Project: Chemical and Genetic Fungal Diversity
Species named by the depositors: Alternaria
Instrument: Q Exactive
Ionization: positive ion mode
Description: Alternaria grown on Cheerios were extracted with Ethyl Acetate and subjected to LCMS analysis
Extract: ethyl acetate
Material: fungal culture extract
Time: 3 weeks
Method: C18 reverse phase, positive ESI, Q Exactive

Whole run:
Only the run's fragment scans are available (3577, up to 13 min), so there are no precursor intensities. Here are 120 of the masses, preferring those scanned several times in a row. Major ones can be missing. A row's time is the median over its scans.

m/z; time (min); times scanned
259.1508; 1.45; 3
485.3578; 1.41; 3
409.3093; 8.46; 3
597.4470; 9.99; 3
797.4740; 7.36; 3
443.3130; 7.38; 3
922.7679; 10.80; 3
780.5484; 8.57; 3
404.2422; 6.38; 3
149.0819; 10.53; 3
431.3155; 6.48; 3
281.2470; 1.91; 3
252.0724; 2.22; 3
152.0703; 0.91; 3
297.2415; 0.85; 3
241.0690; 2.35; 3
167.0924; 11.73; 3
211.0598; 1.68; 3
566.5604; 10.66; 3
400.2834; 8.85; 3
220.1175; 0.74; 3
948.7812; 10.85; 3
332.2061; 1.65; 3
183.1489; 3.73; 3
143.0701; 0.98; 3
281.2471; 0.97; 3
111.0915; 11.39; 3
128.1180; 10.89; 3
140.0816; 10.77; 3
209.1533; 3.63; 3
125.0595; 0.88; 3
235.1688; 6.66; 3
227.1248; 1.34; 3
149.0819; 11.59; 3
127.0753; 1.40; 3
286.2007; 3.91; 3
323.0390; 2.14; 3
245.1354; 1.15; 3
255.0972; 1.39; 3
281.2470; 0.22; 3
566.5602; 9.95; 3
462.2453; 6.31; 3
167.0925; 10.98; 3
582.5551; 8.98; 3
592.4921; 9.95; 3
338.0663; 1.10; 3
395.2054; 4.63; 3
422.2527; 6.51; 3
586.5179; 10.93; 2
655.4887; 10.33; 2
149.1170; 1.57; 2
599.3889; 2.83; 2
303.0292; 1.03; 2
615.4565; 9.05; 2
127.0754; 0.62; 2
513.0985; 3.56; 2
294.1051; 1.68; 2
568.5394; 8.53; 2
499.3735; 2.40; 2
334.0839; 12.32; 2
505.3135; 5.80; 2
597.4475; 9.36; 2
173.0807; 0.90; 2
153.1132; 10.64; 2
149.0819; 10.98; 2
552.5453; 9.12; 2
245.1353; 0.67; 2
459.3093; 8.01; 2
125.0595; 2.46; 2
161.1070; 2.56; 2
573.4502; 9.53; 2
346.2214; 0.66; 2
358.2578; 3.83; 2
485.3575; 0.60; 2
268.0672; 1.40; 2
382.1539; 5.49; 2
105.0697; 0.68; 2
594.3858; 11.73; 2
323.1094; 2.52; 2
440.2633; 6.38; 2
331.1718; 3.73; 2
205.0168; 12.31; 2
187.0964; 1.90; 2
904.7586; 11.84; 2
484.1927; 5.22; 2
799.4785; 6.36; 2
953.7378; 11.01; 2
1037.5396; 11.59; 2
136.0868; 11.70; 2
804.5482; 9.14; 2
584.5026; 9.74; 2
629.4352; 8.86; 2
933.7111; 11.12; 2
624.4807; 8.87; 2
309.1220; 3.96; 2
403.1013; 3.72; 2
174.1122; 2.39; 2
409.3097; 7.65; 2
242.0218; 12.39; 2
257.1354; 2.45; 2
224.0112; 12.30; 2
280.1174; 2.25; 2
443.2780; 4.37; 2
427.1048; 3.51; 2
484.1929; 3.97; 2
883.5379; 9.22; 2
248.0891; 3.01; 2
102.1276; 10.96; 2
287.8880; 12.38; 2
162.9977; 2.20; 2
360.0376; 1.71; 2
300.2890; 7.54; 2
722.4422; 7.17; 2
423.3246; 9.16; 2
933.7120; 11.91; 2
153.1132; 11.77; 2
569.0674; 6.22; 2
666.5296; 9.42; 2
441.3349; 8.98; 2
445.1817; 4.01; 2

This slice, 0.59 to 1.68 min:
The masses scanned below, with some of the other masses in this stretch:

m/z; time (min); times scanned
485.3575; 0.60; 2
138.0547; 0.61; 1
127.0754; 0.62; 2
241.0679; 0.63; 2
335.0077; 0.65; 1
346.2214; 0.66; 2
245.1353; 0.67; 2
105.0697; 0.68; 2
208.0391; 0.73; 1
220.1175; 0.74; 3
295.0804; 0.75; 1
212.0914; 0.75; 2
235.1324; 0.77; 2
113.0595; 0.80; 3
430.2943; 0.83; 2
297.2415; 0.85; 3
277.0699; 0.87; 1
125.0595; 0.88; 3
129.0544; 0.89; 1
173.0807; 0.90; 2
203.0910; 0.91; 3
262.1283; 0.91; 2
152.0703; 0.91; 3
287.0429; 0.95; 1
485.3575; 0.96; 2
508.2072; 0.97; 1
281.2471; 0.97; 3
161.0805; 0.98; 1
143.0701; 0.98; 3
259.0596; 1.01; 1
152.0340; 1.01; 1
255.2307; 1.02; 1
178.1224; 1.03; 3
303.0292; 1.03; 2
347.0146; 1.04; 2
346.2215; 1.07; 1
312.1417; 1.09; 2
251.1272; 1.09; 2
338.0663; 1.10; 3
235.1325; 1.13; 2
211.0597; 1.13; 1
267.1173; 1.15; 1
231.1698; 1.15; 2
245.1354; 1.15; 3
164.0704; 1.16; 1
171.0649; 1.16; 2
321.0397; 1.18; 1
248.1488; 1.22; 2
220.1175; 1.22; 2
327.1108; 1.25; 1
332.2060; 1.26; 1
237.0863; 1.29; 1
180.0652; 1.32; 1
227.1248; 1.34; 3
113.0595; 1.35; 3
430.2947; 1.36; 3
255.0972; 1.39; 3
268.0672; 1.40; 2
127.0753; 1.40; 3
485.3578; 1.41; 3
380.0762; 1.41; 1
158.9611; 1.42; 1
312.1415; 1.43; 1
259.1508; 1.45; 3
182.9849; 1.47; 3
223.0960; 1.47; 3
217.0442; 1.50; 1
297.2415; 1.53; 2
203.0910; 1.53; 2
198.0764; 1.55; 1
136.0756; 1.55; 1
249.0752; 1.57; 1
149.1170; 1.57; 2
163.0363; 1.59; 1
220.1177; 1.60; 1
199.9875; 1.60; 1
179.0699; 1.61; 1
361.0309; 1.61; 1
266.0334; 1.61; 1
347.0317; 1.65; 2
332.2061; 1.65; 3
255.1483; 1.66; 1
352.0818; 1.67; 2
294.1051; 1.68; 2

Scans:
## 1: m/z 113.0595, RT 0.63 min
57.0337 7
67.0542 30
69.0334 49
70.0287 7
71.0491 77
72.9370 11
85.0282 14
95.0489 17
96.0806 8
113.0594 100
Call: Composition C6H9O2+; not identified further. Confidence 1.00.
Peaks:
113.0594: C6H9O2+ (precursor)
95.0489: C6H7O+ loss of H2O
85.0282: C4H5O2+ loss of C2H4
71.0491: C4H7O+ loss of C2H2O
69.0334: C4H5O+ loss of C2H4O
67.0542: C5H7+ loss of CH2O2
57.0337: C3H5O+ loss of C3H4O

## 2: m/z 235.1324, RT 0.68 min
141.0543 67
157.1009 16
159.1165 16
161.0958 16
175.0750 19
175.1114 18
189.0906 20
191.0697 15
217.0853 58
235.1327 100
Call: Composition C14H19O3+; not identified further. Confidence 0.99.
Candidates for C14H18O3 [M+H]+, with the chance of each:
0.21 CC=C(C)C=C(C)c1oc(=O)cc(OC)c1C
0.04 Phomenin B, CC=C(C)C=C(C)c1cc(OC)c(C)c(=O)o1
0.75 not listed
Peaks:
235.1327: C14H19O3+ (precursor)
191.0697: C11H11O3+ loss of C3H8
189.0906: C12H13O2+ loss of C2H6O
175.1114: C12H15O+ loss of C2H4O2
175.0750: C11H11O2+ loss of C3H8O
161.0958: C11H13O+ loss of C3H6O2
159.1165: C12H15+ loss of C2H4O3
157.1009: C12H13+ loss of C2H6O3
141.0543: C7H9O3+ loss of C7H10

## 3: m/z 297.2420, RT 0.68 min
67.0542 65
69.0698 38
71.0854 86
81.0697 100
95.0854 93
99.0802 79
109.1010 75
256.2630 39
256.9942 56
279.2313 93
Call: Composition C18H33O3+; not identified further. Confidence 1.00.
Peaks:
279.2313: C18H31O2+ loss of H2O
109.1010: C8H13+
99.0802: C6H11O+
95.0854: C7H11+
81.0697: C6H9+
71.0854: C5H11+
69.0698: C5H9+
67.0542: C5H7+

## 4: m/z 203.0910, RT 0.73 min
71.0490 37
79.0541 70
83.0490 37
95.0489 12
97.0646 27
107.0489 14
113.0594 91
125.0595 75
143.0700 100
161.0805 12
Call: Composition C9H15O5+; not identified further. Confidence 0.99.
Peaks:
161.0805: C7H13O4+ loss of C2H2O
143.0700: C7H11O3+ loss of C2H4O2
125.0595: C7H9O2+ loss of C2H6O3
113.0594: C6H9O2+ loss of C3H6O3
107.0489: C7H7O+
97.0646: C6H9O+
95.0489: C6H7O+
83.0490: C5H7O+
79.0541: C6H7+
71.0490: C4H7O+

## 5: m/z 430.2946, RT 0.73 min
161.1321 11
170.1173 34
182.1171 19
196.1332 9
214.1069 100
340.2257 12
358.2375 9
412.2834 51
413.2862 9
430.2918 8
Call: C26H39NO4, [M+H]+, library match (level 2). SMILES CCC(C)c1c(O)c(C(=O)C2C3C(C)CC(C)CC3C=CC2C2(C)OC2C)c(O)n1C.
Peaks:
430.2918: C26H40NO4+ (precursor)
412.2834: C26H38NO3+ loss of H2O
358.2375: C22H32NO3+ (piece *C1C=CC2CC(C)CC(C)C2C1C(=O)c1c(O)c(C(C)CC)n(C)c1O)
340.2257: C22H30NO2+ loss of C4H10O2
214.1069: C10H16NO4+
196.1332: C11H18NO2+
182.1171: C10H16NO2+
170.1173: C9H16NO2+ (piece *c1c(O)c(C(C)CC)n(C)c1O)
161.1321: C12H17+

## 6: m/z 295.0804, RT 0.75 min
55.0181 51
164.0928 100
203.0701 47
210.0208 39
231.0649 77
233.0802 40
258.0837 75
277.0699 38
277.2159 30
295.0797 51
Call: Best ion formula, uncertain: C14H15O7+. Confidence 0.65.
Peaks:
295.0797: C14H15O7+ (precursor)
277.0699: C14H13O6+ loss of H2O
233.0802: C13H13O4+ loss of CH2O3
231.0649: C13H11O4+ loss of CH2O2 + H2O
203.0701: C12H11O3+ loss of C2H4O4
55.0181: C3H3O+

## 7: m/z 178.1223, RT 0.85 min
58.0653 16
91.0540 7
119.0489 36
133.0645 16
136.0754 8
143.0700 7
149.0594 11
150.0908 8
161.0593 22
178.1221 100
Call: Composition C11H16NO+; not identified further. Confidence 0.96.
Candidates for C11H16NO [M]+, with the chance of each:
0.25 (2-formylphenyl)methyl-trimethylazanium, C[N+](C)(C)Cc1ccccc1C=O
0.04 trimethyl(phenacyl)azanium, C[N+](C)(C)CC(=O)c1ccccc1
0.03 (3-formylphenyl)methyl-trimethylazanium, C[N+](C)(C)Cc1cccc(C=O)c1
0.68 not listed
Peaks:
178.1221: C11H16NO+ (precursor)
150.0908: C9H12NO+ loss of C2H4
136.0754: C8H10NO+ loss of C3H6
133.0645: C9H9O+ loss of C2H7N
119.0489: C8H7O+ loss of C3H9N
91.0540: C7H7+ loss of C4H9NO
58.0653: C3H8N+

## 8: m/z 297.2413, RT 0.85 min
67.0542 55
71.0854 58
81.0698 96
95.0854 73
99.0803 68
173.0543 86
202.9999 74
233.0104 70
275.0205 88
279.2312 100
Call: Composition C18H33O3+; not identified further. Confidence 1.00.
Peaks:
279.2312: C18H31O2+ loss of H2O
99.0803: C6H11O+
95.0854: C7H11+
81.0698: C6H9+
71.0854: C5H11+
67.0542: C5H7+

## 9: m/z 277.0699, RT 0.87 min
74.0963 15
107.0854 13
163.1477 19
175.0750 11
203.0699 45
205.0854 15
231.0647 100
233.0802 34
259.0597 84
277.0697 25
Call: C14H13O6+; most likely C14H12O6 as [M+H]+. No structure assigned. Confidence 0.96.
Peaks:
277.0697: C14H13O6+ (precursor)
259.0597: C14H11O5+ loss of H2O
233.0802: C13H13O4+ loss of CO2
231.0647: C13H11O4+ loss of CH2O2
205.0854: C12H13O3+ loss of C2O3
203.0699: C12H11O3+ loss of C2H2O3
175.0750: C11H11O2+

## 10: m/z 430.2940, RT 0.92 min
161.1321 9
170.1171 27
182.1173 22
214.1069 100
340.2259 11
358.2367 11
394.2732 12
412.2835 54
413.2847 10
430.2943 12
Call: C26H39NO4, [M+H]+, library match (level 2). SMILES CCC(C)c1c(O)c(C(=O)C2C3C(C)CC(C)CC3C=CC2C2(C)OC2C)c(O)n1C.
Peaks:
430.2943: C26H40NO4+ (precursor)
412.2835: C26H38NO3+ loss of H2O
394.2732: C26H36NO2+ loss of 2 H2O
358.2367: C22H32NO3+ (piece *C1C=CC2CC(C)CC(C)C2C1C(=O)c1c(O)c(C(C)CC)n(C)c1O)
340.2259: C22H30NO2+ loss of C4H10O2
214.1069: C10H16NO4+
182.1173: C10H16NO2+
170.1171: C9H16NO2+ (piece *c1c(O)c(C(C)CC)n(C)c1O)
161.1321: C12H17+

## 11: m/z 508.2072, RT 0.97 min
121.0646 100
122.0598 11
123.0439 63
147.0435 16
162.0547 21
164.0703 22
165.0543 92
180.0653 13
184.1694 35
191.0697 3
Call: Low-mass fragments fit 123.0439 C7H7O2+, 122.0598 C7H8NO+, 121.0646 C8H9O+. Formula candidates: C27H30N3O7+ 0.21. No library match.

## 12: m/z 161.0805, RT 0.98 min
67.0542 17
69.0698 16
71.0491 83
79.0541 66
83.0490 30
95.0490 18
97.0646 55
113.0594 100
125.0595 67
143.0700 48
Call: Composition C7H13O4+; not identified further. Confidence 1.00.
Peaks:
143.0700: C7H11O3+ loss of H2O
125.0595: C7H9O2+ loss of 2 H2O
113.0594: C6H9O2+ loss of CH4O2
97.0646: C6H9O+ loss of CH2O2 + H2O
95.0490: C6H7O+
83.0490: C5H7O+ loss of C2H6O3
79.0541: C6H7+
71.0491: C4H7O+ loss of C3H6O3
69.0698: C5H9+ loss of C2H4O4
67.0542: C5H7+ loss of C2H6O4

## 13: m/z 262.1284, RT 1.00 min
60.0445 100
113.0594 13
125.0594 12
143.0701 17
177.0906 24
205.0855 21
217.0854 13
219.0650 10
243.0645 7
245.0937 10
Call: Best ion formula, uncertain: C11H20NO6+. This scan alone may not settle the call. Confidence 0.75.
Peaks:
143.0701: C7H11O3+
125.0594: C7H9O2+
113.0594: C6H9O2+

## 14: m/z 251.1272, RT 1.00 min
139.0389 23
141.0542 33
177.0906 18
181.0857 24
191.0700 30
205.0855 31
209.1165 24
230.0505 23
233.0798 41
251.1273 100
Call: C14H19O4+; most likely C14H18O4 as [M+H]+. No structure assigned. Confidence 0.82.
Peaks:
251.1273: C14H19O4+ (precursor)
209.1165: C12H17O3+ loss of C2H2O
205.0855: C12H13O3+ loss of C2H6O
191.0700: C11H11O3+ loss of C3H8O
181.0857: C10H13O3+ loss of C4H6O
177.0906: C11H13O2+ loss of C3H6O2
141.0542: C7H9O3+
139.0389: C7H7O3+

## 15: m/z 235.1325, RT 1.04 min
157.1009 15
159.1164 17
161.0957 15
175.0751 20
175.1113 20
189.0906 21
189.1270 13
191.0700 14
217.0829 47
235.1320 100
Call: Composition C14H19O3+; not identified further. Confidence 0.99. Class: Pyrans.
Candidates for C14H18O3 [M+H]+, with the chance of each:
0.11 Phomenin B, CC=C(C)C=C(C)c1cc(OC)c(C)c(=O)o1
0.07 CC=C(C)C=C(C)c1oc(=O)cc(OC)c1C
0.82 not listed
Peaks:
235.1320: C14H19O3+ (precursor)
191.0700: C11H11O3+ loss of C3H8
189.1270: C13H17O+ loss of CH2O2
189.0906: C12H13O2+ loss of C2H6O
175.1113: C12H15O+ loss of C2H4O2
175.0751: C11H11O2+ loss of C3H8O
161.0957: C11H13O+ loss of C3H6O2
159.1164: C12H15+ loss of C2H4O3
157.1009: C12H13+ loss of C2H6O3

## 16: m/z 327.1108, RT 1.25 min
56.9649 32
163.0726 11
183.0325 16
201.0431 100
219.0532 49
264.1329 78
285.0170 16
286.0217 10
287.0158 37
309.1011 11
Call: Losses from the precursor: H2O to 309.1011. Formula: undetermined. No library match.

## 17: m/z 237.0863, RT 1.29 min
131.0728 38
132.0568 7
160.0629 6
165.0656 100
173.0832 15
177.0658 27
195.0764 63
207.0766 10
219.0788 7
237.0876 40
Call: Best ion formula, uncertain: C11H13N2O4+. Confidence 0.78.
Peaks:
237.0876: C11H13N2O4+ (precursor)
207.0766: C10H11N2O3+ loss of CH2O
195.0764: C9H11N2O3+ loss of C2H2O
177.0658: C9H9N2O2+ loss of C2H4O2
165.0656: C8H9N2O2+ loss of C3H4O2
131.0728: C9H9N+•

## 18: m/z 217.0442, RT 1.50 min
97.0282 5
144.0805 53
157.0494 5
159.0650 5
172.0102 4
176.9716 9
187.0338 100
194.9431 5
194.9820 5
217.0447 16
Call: Losses from the precursor: CH2O to 187.0338. Formula: undetermined. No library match.

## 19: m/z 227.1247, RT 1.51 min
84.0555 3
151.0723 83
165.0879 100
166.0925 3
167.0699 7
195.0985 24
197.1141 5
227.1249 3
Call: Losses from the precursor: CH4O to 195.0985. Formula candidates: C10H20NaO4+ 0.11. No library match.

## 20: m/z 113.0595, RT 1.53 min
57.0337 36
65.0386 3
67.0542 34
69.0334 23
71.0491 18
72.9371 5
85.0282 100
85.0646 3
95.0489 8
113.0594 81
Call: Composition C6H9O2+; not identified further. Confidence 1.00.
Peaks:
113.0594: C6H9O2+ (precursor)
95.0489: C6H7O+ loss of H2O
85.0282: C4H5O2+ loss of C2H4
71.0491: C4H7O+ loss of C2H2O
69.0334: C4H5O+ loss of C2H4O
67.0542: C5H7+ loss of CH2O2
57.0337: C3H5O+ loss of C3H4O

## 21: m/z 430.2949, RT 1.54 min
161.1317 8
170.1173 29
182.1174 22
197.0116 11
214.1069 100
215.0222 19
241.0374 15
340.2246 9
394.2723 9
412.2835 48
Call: Level 3: C26H39NO4 | [M+H]+ | CCC(C)c1c(O)c(C(=O)C2C3C(C)CC(C)CC3C=CC2C2(C)OC2C)c(O)n1C or isomer.
Peaks:
412.2835: C26H38NO3+ loss of H2O
394.2723: C26H36NO2+ loss of 2 H2O
214.1069: C10H16NO4+
182.1174: C10H16NO2+
170.1173: C9H16NO2+
161.1317: C12H17+

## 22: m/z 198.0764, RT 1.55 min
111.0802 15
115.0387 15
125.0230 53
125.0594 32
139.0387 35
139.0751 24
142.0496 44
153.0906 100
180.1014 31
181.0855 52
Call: Best ion formula, uncertain: C9H12NO4+. Another ion of the same compound would help confirm this. Confidence 0.63.
Peaks:
142.0496: C6H8NO3+ loss of C3H4O
139.0751: C8H11O2+ loss of CHNO2
139.0387: C7H7O3+ loss of C2H5NO
125.0594: C7H9O2+ loss of C2H3NO2
125.0230: C6H5O3+ loss of C3H7NO
115.0387: C5H7O3+ loss of C4H5NO
111.0802: C7H11O+ loss of C2HNO3

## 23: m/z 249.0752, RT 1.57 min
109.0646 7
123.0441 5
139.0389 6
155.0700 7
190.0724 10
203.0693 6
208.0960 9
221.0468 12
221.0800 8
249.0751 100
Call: Composition C13H13O5+; not identified further. Confidence 0.94.
Peaks:
249.0751: C13H13O5+ (precursor)
221.0800: C12H13O4+ loss of CO
203.0693: C12H11O3+ loss of CH2O2
139.0389: C7H7O3+
123.0441: C7H7O2+
109.0646: C7H9O+

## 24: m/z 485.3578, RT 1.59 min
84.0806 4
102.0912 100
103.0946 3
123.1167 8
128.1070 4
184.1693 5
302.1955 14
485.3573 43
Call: Likely CC1(C)CC(OC(=O)CCC(=O)OC2CC(C)(C)N(CCO)C(C)(C)C2)CC(C)(C)N1CCO (C26H48N2O6, [M+H]+). Confidence 0.72. Class: Piperidines.
Candidates for C26H48N2O6 [M+H]+, with the chance of each:
0.72 CC1(C)CC(OC(=O)CCC(=O)OC2CC(C)(C)N(CCO)C(C)(C)C2)CC(C)(C)N1CCO
0.04 CCON1C(C)(C)CC(OC(=O)CCC(=O)OC2CC(C)(C)N(OCC)C(C)(C)C2)CC1(C)C
0.24 not listed
Peaks:
485.3573: C26H49N2O6+ (precursor)
302.1955: C15H28NO5+ (piece *OC(=O)CCC(=O)OC1CC(C)(C)N(CCO)C(C)(C)C1)
184.1693: C11H22NO+ (piece *C1CC(C)(C)N(CCO)C(C)(C)C1)
123.1167: C9H15+
102.0912: C5H12NO+

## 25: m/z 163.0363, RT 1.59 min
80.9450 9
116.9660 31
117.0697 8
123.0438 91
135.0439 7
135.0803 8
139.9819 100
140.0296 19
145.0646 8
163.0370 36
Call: Composition C7H8NaO3+; not identified further. Another ion of the same compound would help confirm this.

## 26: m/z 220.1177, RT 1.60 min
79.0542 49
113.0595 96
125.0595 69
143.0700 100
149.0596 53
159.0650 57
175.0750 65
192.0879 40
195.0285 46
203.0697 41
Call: Composition C9H18NO5+; not identified further. Confidence 0.98.
Peaks:
159.0650: C7H11O4+ loss of C2H7NO
149.0596: C9H9O2+
143.0700: C7H11O3+ loss of C2H7NO2
125.0595: C7H9O2+
113.0595: C6H9O2+
79.0542: C6H7+

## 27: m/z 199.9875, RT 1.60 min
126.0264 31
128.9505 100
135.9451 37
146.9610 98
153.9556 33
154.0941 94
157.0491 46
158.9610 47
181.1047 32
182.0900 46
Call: Reads as iron adduct ion (FeC5H8N2O3+). This scan alone may not settle the call. Confidence 0.92.

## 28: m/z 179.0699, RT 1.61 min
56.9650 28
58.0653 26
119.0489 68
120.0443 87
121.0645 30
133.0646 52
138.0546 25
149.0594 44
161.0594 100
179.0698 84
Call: C10H11O3+; most likely C10H10O3 as [M+H]+. No structure assigned. Confidence 0.88.
Peaks:
179.0698: C10H11O3+ (precursor)
161.0594: C10H9O2+ loss of H2O
149.0594: C9H9O2+ loss of CH2O
133.0646: C9H9O+ loss of CH2O2
121.0645: C8H9O+ loss of C2H2O2
119.0489: C8H7O+ loss of C2H4O2

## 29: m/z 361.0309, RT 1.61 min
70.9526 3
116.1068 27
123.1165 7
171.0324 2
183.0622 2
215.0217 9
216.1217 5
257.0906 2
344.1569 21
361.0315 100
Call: Low-mass fragments fit 123.1165 C9H15+, 116.1068 C6H14NO+. Formula: undetermined. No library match.

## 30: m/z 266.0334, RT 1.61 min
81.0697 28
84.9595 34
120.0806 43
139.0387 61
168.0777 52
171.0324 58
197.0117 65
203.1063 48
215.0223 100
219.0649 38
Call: Low-mass fragments fit 139.0387 C7H7O3+, 81.0697 C6H9+. Formula: undetermined. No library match.

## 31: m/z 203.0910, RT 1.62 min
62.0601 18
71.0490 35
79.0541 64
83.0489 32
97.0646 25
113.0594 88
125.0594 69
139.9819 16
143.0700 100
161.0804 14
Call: C9H15O5+; most likely C9H14O5 as [M+H]+. No structure assigned. Confidence 0.82.
Peaks:
161.0804: C7H13O4+ loss of C2H2O
143.0700: C7H11O3+ loss of C2H4O2
125.0594: C7H9O2+ loss of C2H6O3
113.0594: C6H9O2+ loss of C3H6O3
97.0646: C6H9O+
83.0489: C5H7O+
79.0541: C6H7+
71.0490: C4H7O+

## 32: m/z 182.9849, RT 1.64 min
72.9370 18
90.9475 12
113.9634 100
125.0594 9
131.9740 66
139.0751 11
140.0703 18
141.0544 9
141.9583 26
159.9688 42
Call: Reads as inorganic or metal-containing ion. Confidence 0.80.

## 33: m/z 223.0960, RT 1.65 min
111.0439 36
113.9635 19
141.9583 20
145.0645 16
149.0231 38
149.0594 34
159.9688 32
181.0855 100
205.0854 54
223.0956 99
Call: C12H15O4+; most likely C12H14O4 as [M+H]+. No structure assigned. Confidence 0.87.
Peaks:
223.0956: C12H15O4+ (precursor)
205.0854: C12H13O3+ loss of H2O
181.0855: C10H13O3+ loss of C2H2O
149.0594: C9H9O2+ loss of C3H6O2
149.0231: C8H5O3+ loss of C4H10O
145.0645: C10H9O+ loss of C2H6O3
111.0439: C6H7O2+

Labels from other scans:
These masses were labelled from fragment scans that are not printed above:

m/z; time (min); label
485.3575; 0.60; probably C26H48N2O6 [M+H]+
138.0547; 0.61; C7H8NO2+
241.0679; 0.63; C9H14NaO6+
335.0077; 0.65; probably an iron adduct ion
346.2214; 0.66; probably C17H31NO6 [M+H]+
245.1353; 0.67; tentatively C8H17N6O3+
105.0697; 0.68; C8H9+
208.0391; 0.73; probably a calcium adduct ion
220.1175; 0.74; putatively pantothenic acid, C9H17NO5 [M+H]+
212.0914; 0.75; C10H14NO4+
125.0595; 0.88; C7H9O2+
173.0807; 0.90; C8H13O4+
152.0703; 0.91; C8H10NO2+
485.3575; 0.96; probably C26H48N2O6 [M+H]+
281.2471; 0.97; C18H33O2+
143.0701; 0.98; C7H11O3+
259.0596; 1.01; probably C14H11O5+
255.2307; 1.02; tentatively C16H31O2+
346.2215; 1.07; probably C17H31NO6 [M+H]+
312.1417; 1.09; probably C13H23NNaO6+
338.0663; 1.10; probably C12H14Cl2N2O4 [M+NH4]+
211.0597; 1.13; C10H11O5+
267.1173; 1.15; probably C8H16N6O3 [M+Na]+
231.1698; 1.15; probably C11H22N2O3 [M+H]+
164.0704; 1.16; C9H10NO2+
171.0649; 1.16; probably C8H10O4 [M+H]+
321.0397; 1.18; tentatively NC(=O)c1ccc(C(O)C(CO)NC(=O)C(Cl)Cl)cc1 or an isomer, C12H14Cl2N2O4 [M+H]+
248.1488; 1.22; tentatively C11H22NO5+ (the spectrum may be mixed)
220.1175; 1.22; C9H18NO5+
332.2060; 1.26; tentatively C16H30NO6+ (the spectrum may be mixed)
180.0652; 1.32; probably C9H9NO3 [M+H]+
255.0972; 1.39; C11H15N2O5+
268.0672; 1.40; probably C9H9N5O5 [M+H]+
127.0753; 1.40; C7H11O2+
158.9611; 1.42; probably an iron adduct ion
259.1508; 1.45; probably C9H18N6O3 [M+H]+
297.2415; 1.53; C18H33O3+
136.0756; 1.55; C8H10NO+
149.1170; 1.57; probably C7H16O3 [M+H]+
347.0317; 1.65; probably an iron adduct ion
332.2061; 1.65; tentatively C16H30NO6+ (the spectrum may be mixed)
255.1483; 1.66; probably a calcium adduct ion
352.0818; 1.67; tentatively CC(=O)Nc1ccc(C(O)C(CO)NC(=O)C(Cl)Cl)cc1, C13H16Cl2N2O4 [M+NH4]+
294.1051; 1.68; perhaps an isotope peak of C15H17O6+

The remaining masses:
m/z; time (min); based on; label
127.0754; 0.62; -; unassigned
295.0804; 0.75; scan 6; tentatively C14H15O7+
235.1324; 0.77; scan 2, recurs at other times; C14H19O3+ (perhaps background, or a peak's tail)
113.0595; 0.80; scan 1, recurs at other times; C6H9O2+ (perhaps background, or a peak's tail)
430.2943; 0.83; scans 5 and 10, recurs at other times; putatively CCC(C)c1c(O)c(C(=O)C2C3C(C)CC(C)CC3C=CC2C2(C)OC2C)c(O)n1C, C26H39NO4 [M+H]+ (perhaps background, or a peak's tail)
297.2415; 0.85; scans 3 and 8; C18H33O3+
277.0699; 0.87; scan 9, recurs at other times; probably C14H12O6 [M+H]+ (perhaps background, or a peak's tail)
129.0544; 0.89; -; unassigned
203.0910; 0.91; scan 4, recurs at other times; C9H15O5+ (perhaps background, or a peak's tail)
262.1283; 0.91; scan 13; tentatively C11H20NO6+
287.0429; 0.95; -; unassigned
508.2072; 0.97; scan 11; unassigned
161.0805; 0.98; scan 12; C7H13O4+
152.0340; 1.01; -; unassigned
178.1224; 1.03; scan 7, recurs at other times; C11H16NO+ (perhaps background, or a peak's tail)
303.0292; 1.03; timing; probably [M+H-H2O]+ of the molecule that gives 338.0663 (C12H14Cl2N2O4)
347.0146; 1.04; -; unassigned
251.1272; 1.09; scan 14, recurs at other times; probably C14H18O4 [M+H]+ (perhaps background, or a peak's tail)
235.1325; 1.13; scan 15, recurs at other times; C14H19O3+ (perhaps background, or a peak's tail)
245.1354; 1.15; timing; probably [M+H]+ of the molecule that gives 267.1173 (C8H16N6O3)
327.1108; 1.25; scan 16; unassigned
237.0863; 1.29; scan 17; tentatively C11H13N2O4+
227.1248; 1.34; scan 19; unassigned
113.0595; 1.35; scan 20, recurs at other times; C6H9O2+ (perhaps background, or a peak's tail)
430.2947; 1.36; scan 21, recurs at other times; tentatively CCC(C)c1c(O)c(C(=O)C2C3C(C)CC(C)CC3C=CC2C2(C)OC2C)c(O)n1C or an isomer, C26H39NO4 [M+H]+ (perhaps background, or a peak's tail)
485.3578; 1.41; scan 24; likely CC1(C)CC(OC(=O)CCC(=O)OC2CC(C)(C)N(CCO)C(C)(C)C2)CC(C)(C)N1CCO, C26H48N2O6 [M+H]+, usually a lab contaminant
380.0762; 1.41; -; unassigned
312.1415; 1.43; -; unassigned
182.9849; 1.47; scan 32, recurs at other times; probably an inorganic or metal-containing ion (perhaps background, or a peak's tail)
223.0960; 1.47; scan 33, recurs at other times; probably C12H14O4 [M+H]+ (perhaps background, or a peak's tail)
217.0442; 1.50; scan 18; unassigned
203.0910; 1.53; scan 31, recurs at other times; probably C9H14O5 [M+H]+ (perhaps background, or a peak's tail)
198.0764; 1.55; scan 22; tentatively C9H12NO4+
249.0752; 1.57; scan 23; C13H13O5+
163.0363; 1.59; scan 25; probably C7H8NaO3+
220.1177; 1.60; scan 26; C9H18NO5+
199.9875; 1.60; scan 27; probably an iron adduct ion
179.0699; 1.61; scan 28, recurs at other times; probably C10H10O3 [M+H]+ (perhaps background, or a peak's tail)
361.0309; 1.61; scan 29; unassigned
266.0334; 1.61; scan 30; unassigned

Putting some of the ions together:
- At 1.10 min, 2 masses probably come from one molecule, C12H14Cl2N2O4: 338.0663 [M+NH4]+ and 303.0292 [M+H-H2O]+.
- At 1.15 min, 2 masses probably come from one molecule, C8H16N6O3: 267.1173 [M+Na]+ and 245.1354 [M+H]+.